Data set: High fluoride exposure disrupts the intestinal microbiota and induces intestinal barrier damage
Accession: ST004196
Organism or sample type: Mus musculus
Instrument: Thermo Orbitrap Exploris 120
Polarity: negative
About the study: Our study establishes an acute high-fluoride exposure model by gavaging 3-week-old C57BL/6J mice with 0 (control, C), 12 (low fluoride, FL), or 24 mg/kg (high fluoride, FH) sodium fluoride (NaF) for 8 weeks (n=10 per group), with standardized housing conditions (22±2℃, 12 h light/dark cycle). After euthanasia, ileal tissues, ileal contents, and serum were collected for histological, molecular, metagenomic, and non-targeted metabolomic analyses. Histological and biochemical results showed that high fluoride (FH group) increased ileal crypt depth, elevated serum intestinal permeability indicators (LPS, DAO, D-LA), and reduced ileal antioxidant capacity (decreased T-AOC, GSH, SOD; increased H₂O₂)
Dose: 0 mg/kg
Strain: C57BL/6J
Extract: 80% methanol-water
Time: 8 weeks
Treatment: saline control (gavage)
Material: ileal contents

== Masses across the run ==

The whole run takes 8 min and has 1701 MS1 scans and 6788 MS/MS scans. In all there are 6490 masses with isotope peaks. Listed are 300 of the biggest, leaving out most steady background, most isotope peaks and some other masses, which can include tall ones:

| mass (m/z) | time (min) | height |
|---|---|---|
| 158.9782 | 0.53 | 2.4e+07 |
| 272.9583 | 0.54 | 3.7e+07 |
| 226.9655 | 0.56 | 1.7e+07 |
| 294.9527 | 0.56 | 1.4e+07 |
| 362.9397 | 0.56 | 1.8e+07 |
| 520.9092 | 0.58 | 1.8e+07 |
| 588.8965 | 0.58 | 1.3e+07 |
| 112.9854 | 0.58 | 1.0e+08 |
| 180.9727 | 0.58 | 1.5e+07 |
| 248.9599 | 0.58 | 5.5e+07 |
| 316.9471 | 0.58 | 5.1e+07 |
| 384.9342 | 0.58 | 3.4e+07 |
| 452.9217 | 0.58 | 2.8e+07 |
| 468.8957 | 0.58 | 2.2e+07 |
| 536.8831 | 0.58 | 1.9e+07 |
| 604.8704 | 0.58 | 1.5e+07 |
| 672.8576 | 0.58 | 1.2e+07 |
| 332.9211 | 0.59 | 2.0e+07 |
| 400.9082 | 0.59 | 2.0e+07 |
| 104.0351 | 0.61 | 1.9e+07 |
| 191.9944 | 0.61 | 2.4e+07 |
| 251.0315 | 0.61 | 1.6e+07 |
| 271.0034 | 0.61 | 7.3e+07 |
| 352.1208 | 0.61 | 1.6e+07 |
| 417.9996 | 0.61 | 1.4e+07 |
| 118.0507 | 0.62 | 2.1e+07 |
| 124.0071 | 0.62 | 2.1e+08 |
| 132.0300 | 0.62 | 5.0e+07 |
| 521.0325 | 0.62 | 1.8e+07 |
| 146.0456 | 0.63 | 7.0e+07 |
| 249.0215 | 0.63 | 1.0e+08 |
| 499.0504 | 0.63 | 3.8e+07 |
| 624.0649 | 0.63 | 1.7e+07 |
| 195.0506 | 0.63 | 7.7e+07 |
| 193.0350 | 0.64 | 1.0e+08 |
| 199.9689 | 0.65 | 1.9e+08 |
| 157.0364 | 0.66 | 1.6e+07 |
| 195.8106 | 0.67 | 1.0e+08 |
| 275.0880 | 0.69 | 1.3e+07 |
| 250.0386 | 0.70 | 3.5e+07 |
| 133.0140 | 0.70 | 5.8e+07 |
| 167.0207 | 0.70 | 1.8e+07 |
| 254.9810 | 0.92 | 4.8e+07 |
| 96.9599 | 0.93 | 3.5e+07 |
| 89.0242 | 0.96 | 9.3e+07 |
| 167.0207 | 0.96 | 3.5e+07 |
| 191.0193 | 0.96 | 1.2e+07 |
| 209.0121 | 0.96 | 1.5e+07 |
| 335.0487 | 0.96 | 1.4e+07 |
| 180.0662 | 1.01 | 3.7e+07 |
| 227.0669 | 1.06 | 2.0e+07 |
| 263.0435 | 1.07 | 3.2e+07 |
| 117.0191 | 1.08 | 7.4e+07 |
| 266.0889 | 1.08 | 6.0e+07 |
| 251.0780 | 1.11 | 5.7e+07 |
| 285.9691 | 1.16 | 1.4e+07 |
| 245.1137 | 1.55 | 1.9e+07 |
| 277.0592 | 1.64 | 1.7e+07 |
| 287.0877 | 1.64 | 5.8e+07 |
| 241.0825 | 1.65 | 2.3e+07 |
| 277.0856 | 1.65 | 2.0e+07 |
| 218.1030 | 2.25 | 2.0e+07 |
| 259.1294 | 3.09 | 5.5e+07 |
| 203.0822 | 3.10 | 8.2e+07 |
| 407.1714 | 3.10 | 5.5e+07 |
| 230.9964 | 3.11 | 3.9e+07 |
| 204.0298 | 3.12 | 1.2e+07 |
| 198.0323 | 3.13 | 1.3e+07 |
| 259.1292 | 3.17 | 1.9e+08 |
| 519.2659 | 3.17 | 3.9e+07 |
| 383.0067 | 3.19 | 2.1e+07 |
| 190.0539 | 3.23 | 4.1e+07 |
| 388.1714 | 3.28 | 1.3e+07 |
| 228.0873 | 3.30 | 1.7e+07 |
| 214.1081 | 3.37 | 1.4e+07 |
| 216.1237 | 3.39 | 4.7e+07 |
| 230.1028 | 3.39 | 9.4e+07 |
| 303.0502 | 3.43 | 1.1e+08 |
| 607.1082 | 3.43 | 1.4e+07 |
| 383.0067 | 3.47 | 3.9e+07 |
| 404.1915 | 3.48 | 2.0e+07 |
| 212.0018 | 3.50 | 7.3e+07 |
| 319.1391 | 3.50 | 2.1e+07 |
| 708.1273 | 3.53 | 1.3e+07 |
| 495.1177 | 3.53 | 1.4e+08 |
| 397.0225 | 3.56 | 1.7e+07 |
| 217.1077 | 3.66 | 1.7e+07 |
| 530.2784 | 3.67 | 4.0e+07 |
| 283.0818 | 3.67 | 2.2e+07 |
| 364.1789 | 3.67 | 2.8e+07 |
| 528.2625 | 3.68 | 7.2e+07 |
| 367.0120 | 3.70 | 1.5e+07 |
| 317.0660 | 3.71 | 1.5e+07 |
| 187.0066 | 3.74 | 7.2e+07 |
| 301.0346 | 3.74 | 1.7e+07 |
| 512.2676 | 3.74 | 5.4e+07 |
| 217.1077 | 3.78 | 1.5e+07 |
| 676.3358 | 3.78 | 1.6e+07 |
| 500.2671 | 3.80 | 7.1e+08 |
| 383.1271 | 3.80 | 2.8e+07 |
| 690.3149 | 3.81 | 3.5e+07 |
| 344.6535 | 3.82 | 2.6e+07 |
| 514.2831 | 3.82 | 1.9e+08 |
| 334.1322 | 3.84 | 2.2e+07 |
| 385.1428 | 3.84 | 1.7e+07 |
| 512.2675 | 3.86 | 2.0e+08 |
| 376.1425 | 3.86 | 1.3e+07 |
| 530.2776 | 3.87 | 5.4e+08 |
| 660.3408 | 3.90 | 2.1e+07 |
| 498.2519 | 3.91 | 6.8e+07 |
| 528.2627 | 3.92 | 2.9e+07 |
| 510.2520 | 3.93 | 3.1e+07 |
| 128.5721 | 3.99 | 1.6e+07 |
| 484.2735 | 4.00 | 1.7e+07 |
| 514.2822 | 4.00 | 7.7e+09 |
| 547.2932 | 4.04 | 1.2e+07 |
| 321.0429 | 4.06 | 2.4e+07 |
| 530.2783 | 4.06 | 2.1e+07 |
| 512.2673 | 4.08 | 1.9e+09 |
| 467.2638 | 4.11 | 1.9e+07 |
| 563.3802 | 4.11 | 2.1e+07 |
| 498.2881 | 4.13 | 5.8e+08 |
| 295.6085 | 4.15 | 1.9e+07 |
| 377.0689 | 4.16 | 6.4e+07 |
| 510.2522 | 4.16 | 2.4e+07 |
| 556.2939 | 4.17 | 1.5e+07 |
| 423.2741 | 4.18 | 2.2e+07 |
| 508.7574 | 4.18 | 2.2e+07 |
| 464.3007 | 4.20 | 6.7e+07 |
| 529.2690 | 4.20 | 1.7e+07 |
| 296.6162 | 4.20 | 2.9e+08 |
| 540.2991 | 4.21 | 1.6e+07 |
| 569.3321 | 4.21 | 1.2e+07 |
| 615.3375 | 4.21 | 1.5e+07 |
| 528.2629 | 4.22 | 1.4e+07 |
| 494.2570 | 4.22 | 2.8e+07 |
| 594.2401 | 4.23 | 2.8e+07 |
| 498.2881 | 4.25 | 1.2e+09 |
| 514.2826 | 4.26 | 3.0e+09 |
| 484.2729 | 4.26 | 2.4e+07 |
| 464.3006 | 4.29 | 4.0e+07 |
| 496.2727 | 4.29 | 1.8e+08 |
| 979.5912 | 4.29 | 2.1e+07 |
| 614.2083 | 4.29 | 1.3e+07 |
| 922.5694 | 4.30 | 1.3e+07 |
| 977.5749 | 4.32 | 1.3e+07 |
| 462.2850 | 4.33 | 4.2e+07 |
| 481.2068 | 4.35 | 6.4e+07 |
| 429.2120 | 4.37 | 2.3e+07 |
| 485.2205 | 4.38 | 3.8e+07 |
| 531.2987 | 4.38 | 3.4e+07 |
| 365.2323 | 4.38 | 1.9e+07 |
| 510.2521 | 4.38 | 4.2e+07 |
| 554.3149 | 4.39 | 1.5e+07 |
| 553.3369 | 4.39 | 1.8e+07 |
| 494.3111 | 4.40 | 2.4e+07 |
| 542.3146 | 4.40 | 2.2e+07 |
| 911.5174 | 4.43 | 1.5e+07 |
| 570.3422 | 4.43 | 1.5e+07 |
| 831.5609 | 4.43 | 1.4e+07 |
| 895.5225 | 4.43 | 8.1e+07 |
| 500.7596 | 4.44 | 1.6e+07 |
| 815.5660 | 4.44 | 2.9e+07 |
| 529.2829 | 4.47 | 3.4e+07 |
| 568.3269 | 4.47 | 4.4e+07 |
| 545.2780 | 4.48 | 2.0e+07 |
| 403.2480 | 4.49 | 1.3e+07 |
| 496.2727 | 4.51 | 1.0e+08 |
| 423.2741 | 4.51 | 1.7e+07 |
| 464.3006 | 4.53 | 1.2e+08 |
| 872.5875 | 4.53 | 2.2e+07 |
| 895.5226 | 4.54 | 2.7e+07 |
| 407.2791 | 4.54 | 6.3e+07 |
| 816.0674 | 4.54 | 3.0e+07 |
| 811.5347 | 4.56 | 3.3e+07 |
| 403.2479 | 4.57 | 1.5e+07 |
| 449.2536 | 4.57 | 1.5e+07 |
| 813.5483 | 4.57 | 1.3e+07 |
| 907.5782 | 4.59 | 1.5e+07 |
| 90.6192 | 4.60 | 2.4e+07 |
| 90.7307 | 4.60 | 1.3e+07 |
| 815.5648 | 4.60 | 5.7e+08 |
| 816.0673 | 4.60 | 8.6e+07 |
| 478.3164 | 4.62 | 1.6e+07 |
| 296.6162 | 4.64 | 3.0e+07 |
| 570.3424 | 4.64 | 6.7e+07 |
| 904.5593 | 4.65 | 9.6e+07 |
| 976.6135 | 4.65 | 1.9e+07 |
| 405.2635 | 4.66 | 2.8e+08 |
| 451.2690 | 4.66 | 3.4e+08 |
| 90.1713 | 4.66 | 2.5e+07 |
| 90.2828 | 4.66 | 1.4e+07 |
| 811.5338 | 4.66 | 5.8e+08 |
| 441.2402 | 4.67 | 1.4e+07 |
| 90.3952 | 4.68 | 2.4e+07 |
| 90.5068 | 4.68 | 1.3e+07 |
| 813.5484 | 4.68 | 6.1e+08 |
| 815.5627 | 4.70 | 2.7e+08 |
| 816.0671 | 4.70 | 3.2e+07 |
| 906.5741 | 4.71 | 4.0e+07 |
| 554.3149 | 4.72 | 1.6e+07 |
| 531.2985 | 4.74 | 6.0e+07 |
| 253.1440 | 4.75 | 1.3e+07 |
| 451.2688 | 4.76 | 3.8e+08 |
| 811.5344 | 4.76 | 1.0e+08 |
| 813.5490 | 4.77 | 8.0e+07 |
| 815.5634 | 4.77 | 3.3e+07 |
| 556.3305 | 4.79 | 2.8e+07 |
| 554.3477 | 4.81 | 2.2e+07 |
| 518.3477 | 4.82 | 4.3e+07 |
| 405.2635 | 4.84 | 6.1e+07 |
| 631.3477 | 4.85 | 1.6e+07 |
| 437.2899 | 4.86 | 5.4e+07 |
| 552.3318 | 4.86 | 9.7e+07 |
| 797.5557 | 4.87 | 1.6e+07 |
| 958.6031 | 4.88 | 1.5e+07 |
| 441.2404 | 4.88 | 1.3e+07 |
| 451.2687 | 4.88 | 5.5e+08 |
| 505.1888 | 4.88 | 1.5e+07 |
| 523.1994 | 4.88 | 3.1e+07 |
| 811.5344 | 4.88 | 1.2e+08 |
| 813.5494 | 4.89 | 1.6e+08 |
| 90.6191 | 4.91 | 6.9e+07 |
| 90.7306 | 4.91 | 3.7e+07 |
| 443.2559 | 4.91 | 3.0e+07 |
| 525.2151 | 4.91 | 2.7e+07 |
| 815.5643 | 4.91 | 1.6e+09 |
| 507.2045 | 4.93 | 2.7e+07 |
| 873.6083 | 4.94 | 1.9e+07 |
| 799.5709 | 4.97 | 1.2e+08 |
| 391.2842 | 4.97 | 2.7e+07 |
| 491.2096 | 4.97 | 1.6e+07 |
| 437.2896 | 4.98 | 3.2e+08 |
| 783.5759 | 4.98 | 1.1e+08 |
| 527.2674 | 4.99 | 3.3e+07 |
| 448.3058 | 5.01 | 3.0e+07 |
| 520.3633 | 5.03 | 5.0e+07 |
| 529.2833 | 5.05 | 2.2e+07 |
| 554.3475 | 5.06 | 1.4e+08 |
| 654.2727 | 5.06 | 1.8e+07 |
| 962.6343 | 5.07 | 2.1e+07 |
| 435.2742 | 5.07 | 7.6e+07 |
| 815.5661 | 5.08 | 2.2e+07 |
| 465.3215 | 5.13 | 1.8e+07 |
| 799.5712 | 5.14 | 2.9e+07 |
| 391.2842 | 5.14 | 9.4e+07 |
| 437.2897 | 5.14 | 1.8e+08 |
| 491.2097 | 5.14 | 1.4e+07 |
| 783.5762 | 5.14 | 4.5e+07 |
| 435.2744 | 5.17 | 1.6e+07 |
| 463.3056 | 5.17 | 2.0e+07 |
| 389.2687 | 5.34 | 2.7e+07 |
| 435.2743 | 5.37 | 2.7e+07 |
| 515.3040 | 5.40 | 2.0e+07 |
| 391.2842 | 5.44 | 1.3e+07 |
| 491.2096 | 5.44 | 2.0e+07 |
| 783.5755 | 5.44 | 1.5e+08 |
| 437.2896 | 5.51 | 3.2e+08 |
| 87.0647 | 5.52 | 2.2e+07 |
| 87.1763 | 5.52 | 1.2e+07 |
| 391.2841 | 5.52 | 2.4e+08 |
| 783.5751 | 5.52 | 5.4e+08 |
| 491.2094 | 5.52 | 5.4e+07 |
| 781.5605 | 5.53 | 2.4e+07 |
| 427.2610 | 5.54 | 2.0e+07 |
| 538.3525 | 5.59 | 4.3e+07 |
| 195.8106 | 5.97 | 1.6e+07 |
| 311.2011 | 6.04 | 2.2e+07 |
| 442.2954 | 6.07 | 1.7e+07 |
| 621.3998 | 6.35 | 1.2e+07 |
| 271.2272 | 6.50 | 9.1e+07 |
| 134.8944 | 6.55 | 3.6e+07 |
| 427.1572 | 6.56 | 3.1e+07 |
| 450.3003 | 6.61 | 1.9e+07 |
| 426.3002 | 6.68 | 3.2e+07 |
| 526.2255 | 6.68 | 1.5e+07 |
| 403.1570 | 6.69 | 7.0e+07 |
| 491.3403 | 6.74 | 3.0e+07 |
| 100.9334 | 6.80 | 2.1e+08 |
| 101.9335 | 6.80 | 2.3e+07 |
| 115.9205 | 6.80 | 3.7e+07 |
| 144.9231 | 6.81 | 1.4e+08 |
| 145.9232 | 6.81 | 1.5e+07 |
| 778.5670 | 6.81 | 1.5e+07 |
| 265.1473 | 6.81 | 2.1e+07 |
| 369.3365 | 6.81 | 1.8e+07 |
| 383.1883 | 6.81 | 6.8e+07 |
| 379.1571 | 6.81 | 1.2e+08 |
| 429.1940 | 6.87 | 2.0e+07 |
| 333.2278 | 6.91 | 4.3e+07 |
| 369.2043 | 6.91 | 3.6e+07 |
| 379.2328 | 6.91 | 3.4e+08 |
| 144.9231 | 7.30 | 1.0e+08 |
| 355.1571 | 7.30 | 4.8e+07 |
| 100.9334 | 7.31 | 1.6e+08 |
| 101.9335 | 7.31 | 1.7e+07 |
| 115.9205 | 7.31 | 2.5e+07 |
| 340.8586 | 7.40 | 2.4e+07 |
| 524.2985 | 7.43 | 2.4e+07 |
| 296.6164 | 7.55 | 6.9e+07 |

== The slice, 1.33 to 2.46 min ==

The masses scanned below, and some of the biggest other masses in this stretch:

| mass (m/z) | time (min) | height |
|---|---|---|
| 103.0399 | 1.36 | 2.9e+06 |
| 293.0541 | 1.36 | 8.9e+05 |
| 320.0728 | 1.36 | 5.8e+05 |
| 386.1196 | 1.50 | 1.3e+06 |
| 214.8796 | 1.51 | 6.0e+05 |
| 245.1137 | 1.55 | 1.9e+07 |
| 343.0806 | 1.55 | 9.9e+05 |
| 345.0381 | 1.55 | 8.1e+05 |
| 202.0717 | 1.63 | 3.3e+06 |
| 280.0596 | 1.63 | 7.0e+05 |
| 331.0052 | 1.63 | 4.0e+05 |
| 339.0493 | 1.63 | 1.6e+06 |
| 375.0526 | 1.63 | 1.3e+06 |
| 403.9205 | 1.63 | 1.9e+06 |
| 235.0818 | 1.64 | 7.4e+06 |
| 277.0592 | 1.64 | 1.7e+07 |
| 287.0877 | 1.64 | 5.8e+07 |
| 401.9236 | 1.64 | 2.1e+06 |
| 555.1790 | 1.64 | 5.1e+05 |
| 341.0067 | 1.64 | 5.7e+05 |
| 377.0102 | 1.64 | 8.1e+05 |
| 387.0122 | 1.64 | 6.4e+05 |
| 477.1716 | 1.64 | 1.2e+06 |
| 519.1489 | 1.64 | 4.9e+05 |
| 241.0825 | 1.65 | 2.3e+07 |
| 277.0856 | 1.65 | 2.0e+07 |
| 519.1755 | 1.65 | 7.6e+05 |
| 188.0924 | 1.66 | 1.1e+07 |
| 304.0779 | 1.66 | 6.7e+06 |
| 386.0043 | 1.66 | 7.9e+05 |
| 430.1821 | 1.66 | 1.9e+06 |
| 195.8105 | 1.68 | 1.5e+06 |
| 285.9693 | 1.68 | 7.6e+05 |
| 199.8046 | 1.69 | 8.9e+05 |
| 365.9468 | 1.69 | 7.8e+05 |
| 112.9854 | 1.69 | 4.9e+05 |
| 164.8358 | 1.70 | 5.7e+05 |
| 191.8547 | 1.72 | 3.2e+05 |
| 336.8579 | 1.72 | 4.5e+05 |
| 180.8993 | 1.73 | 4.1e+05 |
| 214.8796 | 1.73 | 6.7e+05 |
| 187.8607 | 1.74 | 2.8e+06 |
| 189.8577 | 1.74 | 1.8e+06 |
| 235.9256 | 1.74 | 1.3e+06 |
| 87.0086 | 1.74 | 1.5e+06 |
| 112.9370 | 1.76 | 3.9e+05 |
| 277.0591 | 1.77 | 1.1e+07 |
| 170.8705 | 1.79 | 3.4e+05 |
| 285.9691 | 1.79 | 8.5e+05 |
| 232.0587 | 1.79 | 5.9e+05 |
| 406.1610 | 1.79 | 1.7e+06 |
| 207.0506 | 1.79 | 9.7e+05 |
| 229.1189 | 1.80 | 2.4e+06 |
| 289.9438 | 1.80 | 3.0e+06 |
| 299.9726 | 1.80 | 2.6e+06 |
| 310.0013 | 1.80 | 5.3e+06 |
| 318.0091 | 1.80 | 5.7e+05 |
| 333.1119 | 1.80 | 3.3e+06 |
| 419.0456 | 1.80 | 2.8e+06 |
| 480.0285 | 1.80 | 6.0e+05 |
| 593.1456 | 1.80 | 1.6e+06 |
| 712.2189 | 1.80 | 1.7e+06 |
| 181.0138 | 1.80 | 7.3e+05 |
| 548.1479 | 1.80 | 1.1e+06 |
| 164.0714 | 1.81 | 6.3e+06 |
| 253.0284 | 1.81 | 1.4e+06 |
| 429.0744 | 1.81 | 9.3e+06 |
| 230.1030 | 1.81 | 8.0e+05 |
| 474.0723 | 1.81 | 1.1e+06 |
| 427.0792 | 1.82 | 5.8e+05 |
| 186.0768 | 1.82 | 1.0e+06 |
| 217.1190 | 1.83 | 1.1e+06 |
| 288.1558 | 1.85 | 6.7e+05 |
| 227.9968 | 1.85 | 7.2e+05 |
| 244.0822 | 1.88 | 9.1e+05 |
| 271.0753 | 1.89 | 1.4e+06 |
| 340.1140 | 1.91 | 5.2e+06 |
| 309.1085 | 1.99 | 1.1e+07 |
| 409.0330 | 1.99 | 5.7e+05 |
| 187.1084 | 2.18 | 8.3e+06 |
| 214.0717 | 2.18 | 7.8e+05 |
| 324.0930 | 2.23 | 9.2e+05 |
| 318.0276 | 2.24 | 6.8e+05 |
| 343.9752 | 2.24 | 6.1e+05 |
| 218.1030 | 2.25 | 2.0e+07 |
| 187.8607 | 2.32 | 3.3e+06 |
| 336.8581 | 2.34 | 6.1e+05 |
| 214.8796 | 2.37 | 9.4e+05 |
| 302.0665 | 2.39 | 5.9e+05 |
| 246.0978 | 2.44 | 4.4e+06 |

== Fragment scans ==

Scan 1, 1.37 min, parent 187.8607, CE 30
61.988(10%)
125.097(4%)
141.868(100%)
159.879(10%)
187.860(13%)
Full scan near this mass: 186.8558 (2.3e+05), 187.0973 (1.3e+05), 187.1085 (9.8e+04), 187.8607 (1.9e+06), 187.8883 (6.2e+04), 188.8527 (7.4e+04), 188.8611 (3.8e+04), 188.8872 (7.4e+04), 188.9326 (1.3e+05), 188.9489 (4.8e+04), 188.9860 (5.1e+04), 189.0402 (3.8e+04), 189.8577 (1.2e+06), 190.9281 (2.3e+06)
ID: Likely inorganic or metal-containing ion. Estimated probability 0.80.

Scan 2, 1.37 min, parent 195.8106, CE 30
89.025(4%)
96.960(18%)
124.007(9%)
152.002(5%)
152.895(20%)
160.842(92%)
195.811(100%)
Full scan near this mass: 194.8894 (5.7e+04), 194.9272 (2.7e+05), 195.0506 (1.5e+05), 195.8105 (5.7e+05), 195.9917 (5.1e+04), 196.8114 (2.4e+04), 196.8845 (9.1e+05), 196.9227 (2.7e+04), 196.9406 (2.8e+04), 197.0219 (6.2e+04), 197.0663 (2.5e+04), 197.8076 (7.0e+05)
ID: Likely inorganic or metal-containing ion. This scan alone may not settle the call. Estimated probability 0.78.

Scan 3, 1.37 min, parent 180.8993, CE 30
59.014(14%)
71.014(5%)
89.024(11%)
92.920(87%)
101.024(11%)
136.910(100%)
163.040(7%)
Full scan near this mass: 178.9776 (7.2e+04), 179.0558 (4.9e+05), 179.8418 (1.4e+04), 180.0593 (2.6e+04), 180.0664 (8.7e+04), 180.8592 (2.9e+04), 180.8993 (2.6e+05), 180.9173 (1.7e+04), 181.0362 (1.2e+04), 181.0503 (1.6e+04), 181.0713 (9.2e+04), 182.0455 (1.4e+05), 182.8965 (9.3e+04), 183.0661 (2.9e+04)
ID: Likely inorganic or metal-containing ion. Estimated probability 0.80.

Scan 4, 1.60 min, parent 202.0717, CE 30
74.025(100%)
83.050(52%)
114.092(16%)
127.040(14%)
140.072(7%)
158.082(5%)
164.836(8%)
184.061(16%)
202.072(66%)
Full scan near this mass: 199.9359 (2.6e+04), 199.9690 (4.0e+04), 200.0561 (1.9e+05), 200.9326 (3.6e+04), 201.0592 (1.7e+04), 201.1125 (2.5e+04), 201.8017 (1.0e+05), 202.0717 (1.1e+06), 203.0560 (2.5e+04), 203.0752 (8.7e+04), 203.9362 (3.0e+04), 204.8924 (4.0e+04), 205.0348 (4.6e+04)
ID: Level 2: Adipoylglycine | C8H13NO5 | [M-H]- | O=C(O)CCCCC(=O)NCC(=O)O.
Peaks: m/z 74.025 C2H4NO2- glycinate; m/z 83.050 C5H7O-; m/z 114.092 C6H12NO-; m/z 127.040 C6H7O3- from *C(=O)CCCCC(=O)O; m/z 140.072 C7H10NO2-; m/z 158.082 C7H12NO3-; m/z 184.061 C8H10NO4-; m/z 202.072 C8H12NO5- (precursor)

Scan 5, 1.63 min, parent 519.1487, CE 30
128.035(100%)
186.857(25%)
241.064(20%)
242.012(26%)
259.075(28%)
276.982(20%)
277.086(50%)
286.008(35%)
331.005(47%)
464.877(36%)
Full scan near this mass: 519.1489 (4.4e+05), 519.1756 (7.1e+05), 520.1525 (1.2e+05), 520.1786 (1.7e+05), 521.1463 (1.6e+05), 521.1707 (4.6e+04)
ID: Ranked ion formulas (unconfirmed): C20H28ClN4O10-, score 0.09. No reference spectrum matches. The spectrum may be mixed.

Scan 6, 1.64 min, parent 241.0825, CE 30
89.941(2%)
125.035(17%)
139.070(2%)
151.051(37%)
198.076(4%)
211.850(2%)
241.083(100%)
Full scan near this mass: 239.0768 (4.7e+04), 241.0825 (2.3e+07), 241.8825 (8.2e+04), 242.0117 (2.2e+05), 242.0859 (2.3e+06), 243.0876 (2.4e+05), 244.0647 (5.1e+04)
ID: The ion is C10H13N2O5-. Estimated probability 1.00.
Peaks: m/z 125.035 C5H5N2O2-; m/z 151.051 C7H7N2O2-; m/z 198.076 C9H12NO4-; m/z 241.083 C10H13N2O5- (precursor)

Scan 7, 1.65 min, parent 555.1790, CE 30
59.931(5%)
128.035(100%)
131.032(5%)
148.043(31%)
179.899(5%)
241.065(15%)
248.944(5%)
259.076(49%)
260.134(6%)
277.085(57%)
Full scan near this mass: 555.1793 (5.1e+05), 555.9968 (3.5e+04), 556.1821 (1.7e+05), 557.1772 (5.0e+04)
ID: The ion is C20H35N4O10S2-. Estimated probability 0.94. Likely class: Carboxylic acids and derivatives. This ion alone may not settle the call.
Peaks: m/z 128.035 C5H6NO3-; m/z 148.043 C5H10NO2S-; m/z 277.085 C10H17N2O5S-

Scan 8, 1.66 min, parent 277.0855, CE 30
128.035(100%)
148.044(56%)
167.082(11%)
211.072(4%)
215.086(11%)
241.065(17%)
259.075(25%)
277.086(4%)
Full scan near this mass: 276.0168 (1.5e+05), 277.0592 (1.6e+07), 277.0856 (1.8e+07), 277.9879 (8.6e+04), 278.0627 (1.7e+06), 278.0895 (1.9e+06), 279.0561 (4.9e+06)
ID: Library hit: gamma-Glutamylmethionine; C10H18N2O5S; [M-H]-; C(CC(N)C(=O)O)C(=O)NC(CCSC)C(=O)O. (Carboxylic acids and derivatives).
Peaks: m/z 128.035 C5H6NO3- from *C(=O)CCC(N)C(=O)O; m/z 148.044 C5H10NO2S- from *NC(CCSC)C(=O)O; m/z 167.082 C8H11N2O2-; m/z 211.072 C9H11N2O4-; m/z 215.086 C9H15N2O2S-; m/z 241.065 C10H13N2O3S-; m/z 259.075 C10H15N2O4S-; m/z 277.086 C10H17N2O5S- (precursor)

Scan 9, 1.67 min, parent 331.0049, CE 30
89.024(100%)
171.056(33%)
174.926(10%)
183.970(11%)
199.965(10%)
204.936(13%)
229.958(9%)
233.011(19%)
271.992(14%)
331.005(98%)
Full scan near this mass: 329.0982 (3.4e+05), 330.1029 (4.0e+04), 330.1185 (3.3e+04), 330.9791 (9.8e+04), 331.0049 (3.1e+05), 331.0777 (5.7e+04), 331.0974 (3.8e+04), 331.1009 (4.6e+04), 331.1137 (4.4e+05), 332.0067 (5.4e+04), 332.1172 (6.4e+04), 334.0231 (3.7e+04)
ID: Ranked ion formulas (unconfirmed): C10H7N2O11-, score 0.72. Top candidate: [M-H]- of C10H8N2O11. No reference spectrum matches. The spectrum may be mixed.

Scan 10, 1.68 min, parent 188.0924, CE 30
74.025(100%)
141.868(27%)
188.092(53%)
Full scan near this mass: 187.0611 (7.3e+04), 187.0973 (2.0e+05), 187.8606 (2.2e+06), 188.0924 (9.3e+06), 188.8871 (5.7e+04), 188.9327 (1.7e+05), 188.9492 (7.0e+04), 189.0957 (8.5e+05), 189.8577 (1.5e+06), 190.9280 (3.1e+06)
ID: The ion is C8H14NO4-. Estimated probability 1.00.
Peaks: m/z 74.025 C2H4NO2-; m/z 188.092 C8H14NO4- (precursor)

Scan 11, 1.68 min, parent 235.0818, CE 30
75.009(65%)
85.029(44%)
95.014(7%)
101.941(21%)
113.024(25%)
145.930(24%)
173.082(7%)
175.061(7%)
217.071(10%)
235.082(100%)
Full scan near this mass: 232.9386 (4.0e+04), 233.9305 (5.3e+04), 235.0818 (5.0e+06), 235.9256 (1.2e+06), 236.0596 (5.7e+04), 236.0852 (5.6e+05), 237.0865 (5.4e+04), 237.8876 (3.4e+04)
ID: The ion is C9H15O7-. Estimated probability 1.00. Likely class: Organooxygen compounds.
Peaks: m/z 75.009 C2H3O3-; m/z 85.029 C4H5O2-; m/z 95.014 C5H3O2-; m/z 113.024 C5H5O3-; m/z 173.082 C8H13O4-; m/z 175.061 C7H11O5-; m/z 217.071 C9H13O6-; m/z 235.082 C9H15O7- (precursor)

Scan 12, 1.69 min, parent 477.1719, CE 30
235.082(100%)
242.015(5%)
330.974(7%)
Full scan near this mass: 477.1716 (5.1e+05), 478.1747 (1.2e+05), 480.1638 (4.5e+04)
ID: [M-H]- of C19H30N2O12; best candidate, uncertain: (NAG)(anNAM)-None, CC(=O)NC1C(OC2C3COC(O3)C(NC(C)=O)C2OC(C)C(=O)O)OC(CO)C(O)C1O. This scan alone may not settle the call. Estimated probability 0.61.
Ranked candidates for C19H30N2O12 [M-H]-: 61% (NAG)(anNAM)-None, CC(=O)NC1C(OC2C3COC(O3)C(NC(C)=O)C2OC(C)C(=O)O)OC(CO)C(O)C1O; 39% none of these
Peaks: m/z 235.082 C9H15O7-; m/z 242.015 C5H8NO10-

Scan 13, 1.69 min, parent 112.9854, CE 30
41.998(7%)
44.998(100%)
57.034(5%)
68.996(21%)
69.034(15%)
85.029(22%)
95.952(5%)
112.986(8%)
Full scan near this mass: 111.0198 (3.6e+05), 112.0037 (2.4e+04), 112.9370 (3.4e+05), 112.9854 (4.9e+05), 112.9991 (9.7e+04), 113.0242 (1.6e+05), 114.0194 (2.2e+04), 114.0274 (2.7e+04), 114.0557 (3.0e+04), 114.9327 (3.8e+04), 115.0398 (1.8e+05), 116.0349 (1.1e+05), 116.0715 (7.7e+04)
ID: Ion C2F3O2-, likely [M-H]- of C2HF3O2; structure open. The spectrum may be mixed.

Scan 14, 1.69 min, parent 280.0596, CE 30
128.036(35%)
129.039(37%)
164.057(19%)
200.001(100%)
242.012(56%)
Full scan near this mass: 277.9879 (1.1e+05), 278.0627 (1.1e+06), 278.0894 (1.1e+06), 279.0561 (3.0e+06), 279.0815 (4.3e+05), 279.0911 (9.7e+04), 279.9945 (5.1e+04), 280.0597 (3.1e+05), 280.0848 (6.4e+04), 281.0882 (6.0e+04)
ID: Formula: undetermined. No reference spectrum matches.

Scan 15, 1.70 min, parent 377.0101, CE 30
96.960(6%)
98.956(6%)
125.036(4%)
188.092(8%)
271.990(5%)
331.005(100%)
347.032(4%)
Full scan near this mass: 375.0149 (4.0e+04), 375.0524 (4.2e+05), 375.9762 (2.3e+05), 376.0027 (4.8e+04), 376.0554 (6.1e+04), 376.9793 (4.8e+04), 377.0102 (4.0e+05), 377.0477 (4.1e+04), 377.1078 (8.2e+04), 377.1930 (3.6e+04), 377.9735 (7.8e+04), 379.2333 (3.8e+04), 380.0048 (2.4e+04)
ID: Precursor loses CH2O2 to 331.005. Ranked ion formulas (unconfirmed): C12H13N2O8S2-, score 0.21. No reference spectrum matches.

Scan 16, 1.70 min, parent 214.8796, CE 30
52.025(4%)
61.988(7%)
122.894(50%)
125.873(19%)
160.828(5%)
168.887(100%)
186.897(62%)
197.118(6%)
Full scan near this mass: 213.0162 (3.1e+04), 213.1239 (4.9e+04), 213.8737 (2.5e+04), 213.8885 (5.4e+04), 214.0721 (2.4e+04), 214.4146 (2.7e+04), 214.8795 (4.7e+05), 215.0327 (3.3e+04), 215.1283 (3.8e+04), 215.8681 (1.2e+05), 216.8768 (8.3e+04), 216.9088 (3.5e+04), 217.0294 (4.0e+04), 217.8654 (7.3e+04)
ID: Likely inorganic or metal-containing ion. Estimated probability 0.80.

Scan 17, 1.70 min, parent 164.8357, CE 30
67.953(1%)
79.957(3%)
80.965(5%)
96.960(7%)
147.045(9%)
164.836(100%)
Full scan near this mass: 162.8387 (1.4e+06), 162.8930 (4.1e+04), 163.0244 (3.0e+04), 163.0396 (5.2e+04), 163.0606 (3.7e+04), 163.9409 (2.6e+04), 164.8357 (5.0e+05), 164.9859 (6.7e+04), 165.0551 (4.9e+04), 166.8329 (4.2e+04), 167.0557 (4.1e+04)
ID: Likely inorganic or metal-containing ion. Estimated probability 0.65.

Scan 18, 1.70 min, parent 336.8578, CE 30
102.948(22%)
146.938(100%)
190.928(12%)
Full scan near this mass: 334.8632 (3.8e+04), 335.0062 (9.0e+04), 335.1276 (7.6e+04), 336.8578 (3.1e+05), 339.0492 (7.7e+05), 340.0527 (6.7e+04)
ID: Likely inorganic or metal-containing ion. Estimated probability 0.80.

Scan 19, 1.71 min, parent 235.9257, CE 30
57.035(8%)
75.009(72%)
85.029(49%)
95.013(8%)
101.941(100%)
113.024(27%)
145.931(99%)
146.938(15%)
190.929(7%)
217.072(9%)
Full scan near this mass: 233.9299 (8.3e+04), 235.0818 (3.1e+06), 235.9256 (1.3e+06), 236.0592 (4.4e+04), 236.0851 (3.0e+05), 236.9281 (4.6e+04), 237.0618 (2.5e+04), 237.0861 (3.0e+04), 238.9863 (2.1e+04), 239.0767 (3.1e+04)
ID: Likely inorganic or metal-containing ion. This scan alone may not settle the call. Estimated probability 0.78.

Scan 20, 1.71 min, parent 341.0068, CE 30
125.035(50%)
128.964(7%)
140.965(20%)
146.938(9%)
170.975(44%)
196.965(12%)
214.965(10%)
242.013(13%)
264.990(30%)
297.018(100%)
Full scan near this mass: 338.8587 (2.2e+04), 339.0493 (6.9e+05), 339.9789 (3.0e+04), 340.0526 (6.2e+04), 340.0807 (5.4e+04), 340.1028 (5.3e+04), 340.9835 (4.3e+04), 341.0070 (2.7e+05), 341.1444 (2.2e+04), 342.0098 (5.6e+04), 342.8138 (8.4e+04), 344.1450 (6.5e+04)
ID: Likely metal adduct ion. Estimated probability 0.56.

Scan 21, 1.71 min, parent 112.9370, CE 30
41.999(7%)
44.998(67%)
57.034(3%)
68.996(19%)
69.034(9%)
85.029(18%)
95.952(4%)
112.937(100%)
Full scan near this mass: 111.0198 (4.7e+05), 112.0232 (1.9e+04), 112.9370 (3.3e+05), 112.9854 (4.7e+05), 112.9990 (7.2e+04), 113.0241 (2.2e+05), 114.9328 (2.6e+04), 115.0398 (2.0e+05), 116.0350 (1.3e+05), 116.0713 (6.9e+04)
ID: Formula: undetermined. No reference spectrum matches. The spectrum may be mixed.

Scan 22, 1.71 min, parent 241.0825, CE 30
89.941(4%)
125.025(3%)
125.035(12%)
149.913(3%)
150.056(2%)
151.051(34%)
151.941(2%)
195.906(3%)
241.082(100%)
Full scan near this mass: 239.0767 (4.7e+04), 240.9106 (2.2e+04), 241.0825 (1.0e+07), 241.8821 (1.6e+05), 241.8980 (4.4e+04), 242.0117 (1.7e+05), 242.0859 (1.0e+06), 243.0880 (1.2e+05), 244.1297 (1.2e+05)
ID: [M-H]- of C10H14N2O5; best candidate, uncertain: Thymidine, Cc1cn(C2CC(O)C(CO)O2)c(=O)[nH]c1=O. Estimated probability 0.52.
Ranked candidates for C10H14N2O5 [M-H]-: 52% Thymidine, Cc1cn(C2CC(O)C(CO)O2)c(=O)[nH]c1=O; 19% CC=C1C(=O)NC(=O)N1C1CC(O)C(CO)O1; 5% Cc1cn(C2CC(O)(CO)CO2)c(=O)[nH]c1=O; 3% Cc1cn(C2OCC(O)C2CO)c(=O)nc1O; 21% none of these
Peaks: m/z 125.025 C6H5O3-; m/z 125.035 C5H5N2O2-; m/z 150.056 C8H8NO2-; m/z 151.051 C7H7N2O2-; m/z 241.082 C10H13N2O5- (precursor)

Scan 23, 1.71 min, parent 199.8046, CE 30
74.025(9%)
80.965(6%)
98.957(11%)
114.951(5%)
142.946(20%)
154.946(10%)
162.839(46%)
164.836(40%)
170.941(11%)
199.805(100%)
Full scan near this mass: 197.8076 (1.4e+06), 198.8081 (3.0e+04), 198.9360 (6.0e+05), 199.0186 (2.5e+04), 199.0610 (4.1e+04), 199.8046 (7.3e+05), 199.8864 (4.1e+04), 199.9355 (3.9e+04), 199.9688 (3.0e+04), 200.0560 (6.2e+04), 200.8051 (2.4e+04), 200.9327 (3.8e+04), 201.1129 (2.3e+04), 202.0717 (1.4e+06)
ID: Likely inorganic or metal-containing ion. Estimated probability 0.80.

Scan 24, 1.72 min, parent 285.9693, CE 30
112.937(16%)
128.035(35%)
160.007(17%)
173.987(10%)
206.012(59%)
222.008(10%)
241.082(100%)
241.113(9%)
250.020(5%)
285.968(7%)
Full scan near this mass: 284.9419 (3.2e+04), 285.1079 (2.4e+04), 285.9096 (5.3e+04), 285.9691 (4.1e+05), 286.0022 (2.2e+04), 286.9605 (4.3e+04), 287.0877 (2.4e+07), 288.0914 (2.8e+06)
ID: Precursor loses SO3 to 206.012. Formula: undetermined. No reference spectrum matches.

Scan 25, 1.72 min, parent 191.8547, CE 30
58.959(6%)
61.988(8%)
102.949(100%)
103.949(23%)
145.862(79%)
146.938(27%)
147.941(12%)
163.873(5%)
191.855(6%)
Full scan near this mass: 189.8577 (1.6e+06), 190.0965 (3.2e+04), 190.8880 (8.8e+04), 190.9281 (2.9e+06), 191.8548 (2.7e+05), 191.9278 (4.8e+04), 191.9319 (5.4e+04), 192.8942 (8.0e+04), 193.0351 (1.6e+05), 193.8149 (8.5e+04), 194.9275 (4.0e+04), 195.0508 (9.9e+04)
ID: Likely inorganic or metal-containing ion. Estimated probability 0.80.

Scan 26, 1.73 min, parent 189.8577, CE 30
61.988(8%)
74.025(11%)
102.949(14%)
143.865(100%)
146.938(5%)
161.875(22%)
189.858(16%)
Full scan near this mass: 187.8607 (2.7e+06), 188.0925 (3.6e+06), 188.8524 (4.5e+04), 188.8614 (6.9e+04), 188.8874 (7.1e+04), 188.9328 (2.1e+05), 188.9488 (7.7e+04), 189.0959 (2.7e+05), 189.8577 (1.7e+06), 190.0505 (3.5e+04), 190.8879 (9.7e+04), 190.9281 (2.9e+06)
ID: Likely inorganic or metal-containing ion. This scan alone may not settle the call. Estimated probability 0.78.

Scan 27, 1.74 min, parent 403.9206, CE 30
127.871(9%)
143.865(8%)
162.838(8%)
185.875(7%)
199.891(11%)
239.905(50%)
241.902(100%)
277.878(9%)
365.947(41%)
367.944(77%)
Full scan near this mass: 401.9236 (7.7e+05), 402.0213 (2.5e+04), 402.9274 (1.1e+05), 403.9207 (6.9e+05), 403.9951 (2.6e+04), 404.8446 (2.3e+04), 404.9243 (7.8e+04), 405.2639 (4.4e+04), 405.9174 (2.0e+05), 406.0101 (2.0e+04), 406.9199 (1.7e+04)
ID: Likely inorganic or metal-containing ion. Estimated probability 0.80.

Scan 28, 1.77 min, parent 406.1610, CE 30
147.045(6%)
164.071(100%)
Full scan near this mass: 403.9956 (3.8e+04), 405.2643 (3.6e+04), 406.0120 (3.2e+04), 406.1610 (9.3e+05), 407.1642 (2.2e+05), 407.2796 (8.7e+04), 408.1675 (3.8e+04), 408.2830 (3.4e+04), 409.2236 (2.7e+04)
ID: Tentative composition C19H24N3O7-. This scan alone may not settle the call. Estimated probability 0.84.
Peaks: m/z 147.045 C9H7O2-; m/z 164.071 C9H10NO2-

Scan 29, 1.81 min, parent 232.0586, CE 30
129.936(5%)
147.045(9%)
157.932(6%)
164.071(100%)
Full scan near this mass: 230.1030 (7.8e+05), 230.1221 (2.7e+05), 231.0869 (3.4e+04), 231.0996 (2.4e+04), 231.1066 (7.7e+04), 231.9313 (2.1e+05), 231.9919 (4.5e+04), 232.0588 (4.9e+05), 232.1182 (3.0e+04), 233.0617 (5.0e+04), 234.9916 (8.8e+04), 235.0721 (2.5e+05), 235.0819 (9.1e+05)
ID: [M-H+HCOONa]- of C9H11NO2, probably Phenylalanine, NC(Cc1ccccc1)C(=O)O. This ion alone may not settle the call. Estimated probability 0.79.
Peaks: m/z 147.045 C9H7O2- from *C(Cc1ccccc1)C(=O)O; m/z 164.071 C9H10NO2-

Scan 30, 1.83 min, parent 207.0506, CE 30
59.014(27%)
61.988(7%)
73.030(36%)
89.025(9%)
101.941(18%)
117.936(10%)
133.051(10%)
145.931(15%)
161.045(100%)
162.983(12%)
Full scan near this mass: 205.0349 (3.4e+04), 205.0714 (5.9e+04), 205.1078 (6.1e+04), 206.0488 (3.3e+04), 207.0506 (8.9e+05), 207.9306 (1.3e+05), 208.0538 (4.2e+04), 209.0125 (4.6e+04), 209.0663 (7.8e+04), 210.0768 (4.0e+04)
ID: The ion is C7H11O7-. Estimated probability 1.00.
Peaks: m/z 59.014 C2H3O2-; m/z 73.030 C3H5O2-; m/z 89.025 C3H5O3-; m/z 133.051 C5H9O4-; m/z 161.045 C6H9O5-

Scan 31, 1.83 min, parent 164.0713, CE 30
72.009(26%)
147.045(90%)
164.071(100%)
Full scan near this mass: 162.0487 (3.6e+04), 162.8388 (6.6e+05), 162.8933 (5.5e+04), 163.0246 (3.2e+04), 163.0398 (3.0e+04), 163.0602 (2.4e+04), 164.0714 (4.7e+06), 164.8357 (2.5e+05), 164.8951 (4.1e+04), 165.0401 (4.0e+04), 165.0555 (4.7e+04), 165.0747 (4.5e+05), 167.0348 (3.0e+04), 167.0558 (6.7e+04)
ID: Elutes with scan 29, and the two masses fit one molecule, C9H11NO2, as [M-H+HCOONa]- there and [M-H]- here. [M-H]- of C9H11NO2: Phenylalanine, NC(Cc1ccccc1)C(=O)O, or an isomer much like it. Estimated probability 0.96. Likely class: Carboxylic acids and derivatives.
Ranked candidates for C9H11NO2 [M-H]-: 48% Phenylalanine, NC(Cc1ccccc1)C(=O)O; 52% none of these
Peaks: m/z 72.009 C2H2NO2-; m/z 147.045 C9H7O2-; m/z 164.071 C9H10NO2- (precursor)

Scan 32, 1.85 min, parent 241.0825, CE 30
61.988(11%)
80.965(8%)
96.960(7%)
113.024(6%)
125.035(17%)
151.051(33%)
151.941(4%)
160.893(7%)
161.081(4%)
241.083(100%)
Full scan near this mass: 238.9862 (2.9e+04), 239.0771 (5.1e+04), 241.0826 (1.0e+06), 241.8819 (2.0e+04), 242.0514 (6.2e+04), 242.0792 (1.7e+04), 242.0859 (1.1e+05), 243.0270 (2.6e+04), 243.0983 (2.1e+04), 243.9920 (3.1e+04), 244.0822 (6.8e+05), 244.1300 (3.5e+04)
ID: The ion is C10H13N2O5-. Estimated probability 1.00. Likely class: Pyrimidine nucleosides.
Peaks: m/z 113.024 C5H5O3-; m/z 125.035 C5H5N2O2-; m/z 151.051 C7H7N2O2-; m/z 241.083 C10H13N2O5- (precursor)

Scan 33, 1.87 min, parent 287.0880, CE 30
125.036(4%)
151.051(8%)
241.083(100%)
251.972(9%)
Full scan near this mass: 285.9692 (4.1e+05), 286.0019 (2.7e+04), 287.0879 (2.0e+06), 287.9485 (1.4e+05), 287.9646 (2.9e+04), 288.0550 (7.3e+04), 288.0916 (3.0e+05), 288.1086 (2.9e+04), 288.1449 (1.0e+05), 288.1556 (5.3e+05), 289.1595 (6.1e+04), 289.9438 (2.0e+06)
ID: Appears at about the same time as scan 22, and together they fit one molecule, C10H14N2O5, as [M-H]- there and [M+HCOO]- here. So this ion is probably C11H15N2O7-.
Peaks: m/z 125.036 C5H5N2O2-; m/z 151.051 C7H7N2O2-; m/z 241.083 C10H13N2O5-

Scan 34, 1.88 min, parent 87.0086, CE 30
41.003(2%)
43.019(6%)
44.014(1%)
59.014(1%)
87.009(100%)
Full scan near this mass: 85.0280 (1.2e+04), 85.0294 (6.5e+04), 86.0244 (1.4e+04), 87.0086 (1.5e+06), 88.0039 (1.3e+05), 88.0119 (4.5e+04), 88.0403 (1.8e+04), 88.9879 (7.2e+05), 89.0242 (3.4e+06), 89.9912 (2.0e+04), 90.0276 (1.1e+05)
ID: The ion is C3H3O3-. Estimated probability 1.00.
Peaks: m/z 41.003 C2HO-; m/z 43.019 C2H3O-; m/z 59.014 C2H3O2-; m/z 87.009 C3H3O3- (precursor)

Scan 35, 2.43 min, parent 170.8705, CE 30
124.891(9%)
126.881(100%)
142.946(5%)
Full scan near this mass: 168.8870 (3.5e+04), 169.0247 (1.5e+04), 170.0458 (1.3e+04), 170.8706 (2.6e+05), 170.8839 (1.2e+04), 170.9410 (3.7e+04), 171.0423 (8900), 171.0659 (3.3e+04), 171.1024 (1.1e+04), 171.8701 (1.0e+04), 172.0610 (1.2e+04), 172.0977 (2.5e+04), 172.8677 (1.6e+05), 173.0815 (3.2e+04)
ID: Likely inorganic or metal-containing ion. Estimated probability 0.80.

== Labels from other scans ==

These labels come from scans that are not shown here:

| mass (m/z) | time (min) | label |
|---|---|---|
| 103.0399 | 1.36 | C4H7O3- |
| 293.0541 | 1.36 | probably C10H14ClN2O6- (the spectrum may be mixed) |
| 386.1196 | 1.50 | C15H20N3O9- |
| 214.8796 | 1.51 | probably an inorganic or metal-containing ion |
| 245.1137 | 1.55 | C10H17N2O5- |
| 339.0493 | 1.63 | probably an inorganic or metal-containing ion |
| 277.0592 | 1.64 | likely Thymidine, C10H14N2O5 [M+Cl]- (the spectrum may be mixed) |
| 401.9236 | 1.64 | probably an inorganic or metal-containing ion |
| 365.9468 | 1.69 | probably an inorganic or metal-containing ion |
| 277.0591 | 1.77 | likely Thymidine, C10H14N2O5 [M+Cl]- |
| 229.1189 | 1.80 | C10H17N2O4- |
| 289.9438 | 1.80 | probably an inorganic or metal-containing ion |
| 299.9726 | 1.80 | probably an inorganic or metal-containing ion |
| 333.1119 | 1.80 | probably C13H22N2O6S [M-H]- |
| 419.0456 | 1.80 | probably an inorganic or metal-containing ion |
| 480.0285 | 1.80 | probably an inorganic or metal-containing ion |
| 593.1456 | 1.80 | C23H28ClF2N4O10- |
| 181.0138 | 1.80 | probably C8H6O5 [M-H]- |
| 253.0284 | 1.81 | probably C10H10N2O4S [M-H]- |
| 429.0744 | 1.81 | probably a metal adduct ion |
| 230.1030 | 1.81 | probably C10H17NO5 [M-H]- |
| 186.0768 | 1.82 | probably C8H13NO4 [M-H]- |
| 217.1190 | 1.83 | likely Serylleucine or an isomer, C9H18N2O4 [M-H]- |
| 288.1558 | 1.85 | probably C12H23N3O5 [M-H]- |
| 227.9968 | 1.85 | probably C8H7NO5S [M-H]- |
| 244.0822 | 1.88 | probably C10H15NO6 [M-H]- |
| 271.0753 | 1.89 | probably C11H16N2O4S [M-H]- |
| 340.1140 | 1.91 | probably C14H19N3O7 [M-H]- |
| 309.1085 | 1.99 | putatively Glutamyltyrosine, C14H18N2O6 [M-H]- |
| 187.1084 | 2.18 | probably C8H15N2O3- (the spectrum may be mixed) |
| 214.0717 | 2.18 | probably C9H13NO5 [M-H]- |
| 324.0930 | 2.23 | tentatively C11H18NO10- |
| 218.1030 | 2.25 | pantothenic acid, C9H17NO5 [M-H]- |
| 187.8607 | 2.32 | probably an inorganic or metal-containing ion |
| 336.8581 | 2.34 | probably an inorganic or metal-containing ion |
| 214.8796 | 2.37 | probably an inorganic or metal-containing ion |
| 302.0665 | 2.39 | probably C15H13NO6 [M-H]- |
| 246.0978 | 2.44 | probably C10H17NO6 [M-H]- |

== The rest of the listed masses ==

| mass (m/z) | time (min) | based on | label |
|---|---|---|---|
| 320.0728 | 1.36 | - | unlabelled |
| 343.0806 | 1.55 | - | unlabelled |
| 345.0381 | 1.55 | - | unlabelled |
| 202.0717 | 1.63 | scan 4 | putatively Adipoylglycine, C8H13NO5 [M-H]- |
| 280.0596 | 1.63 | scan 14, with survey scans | probably an isotope peak of 277.0592 |
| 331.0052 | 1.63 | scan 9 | unlabelled |
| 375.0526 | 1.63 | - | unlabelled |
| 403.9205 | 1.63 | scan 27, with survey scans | probably an isotope peak of 401.9236 |
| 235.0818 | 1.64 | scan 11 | C9H15O7- |
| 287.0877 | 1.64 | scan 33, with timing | probably [M+HCOO]- of the molecule that gives 277.0592 (likely Thymidine) |
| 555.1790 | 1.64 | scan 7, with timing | probably [2M-H]- of the molecule that gives 277.0856 (putatively gamma-Glutamylmethionine) |
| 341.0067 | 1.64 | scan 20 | probably a metal adduct ion |
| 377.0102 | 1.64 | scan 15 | unlabelled |
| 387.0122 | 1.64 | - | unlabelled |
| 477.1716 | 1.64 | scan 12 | tentatively (NAG)(anNAM)-None, C19H30N2O12 [M-H]- |
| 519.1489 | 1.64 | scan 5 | unlabelled |
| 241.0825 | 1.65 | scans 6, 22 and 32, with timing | probably [M-H]- of the molecule that gives 277.0592 (likely Thymidine) |
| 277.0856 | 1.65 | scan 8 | putatively gamma-Glutamylmethionine, C10H18N2O5S [M-H]- |
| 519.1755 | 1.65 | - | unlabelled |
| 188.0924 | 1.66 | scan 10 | C8H14NO4- |
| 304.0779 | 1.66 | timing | probably [M+NO3]- of the molecule that gives 277.0592 (likely Thymidine) |
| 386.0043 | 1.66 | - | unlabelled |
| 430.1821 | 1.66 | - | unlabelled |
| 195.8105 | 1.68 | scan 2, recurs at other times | probably an inorganic or metal-containing ion (perhaps background, or a peak's tail) |
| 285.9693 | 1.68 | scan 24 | unlabelled |
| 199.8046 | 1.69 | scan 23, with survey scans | probably an isotope peak of 197.8076 |
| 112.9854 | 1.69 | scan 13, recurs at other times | probably C2HF3O2 [M-H]- (the spectrum may be mixed) (perhaps background, or a peak's tail) |
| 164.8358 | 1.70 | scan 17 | probably an inorganic or metal-containing ion |
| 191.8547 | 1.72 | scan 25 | probably an inorganic or metal-containing ion |
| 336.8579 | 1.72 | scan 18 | probably an inorganic or metal-containing ion |
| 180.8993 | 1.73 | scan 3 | probably an inorganic or metal-containing ion |
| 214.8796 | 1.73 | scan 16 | probably an inorganic or metal-containing ion |
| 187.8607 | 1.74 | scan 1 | probably an inorganic or metal-containing ion |
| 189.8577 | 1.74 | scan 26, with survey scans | probably an isotope peak of 187.8607 |
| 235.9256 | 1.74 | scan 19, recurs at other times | probably an inorganic or metal-containing ion (perhaps background, or a peak's tail) |
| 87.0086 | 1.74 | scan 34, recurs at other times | C3H3O3- (perhaps background, or a peak's tail) |
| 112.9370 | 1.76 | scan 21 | unlabelled |
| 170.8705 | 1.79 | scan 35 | probably an inorganic or metal-containing ion |
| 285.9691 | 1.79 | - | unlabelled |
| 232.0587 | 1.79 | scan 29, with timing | probably [M-H+HCOONa]- of the molecule that gives 164.0714 (Phenylalanine or an isomer) |
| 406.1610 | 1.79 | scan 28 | tentatively C19H24N3O7- |
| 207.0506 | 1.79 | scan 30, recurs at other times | C7H11O7- (perhaps background, or a peak's tail) |
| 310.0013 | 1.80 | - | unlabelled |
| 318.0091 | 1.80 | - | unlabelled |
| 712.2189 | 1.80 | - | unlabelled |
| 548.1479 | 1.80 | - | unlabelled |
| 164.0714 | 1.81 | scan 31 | Phenylalanine or an isomer, C9H11NO2 [M-H]- |
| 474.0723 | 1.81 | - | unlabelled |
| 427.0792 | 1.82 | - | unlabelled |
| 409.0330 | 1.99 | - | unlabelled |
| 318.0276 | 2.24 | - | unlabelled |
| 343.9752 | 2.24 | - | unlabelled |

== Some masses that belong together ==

- At 1.64 min, 4 masses probably come from one molecule, likely Thymidine (C10H14N2O5): 277.0592 [M+Cl]-, 241.0825 [M-H]-, 287.0877 [M+HCOO]- and 304.0779 [M+NO3]-.
- At 1.65 min, 2 masses probably come from one molecule, putatively gamma-Glutamylmethionine (C10H18N2O5S): 277.0856 [M-H]- and 555.1790 [2M-H]-.
- At 1.81 min, 2 masses probably come from one molecule, Phenylalanine or an isomer (C9H11NO2): 164.0714 [M-H]- and 232.0587 [M-H+HCOONa]-.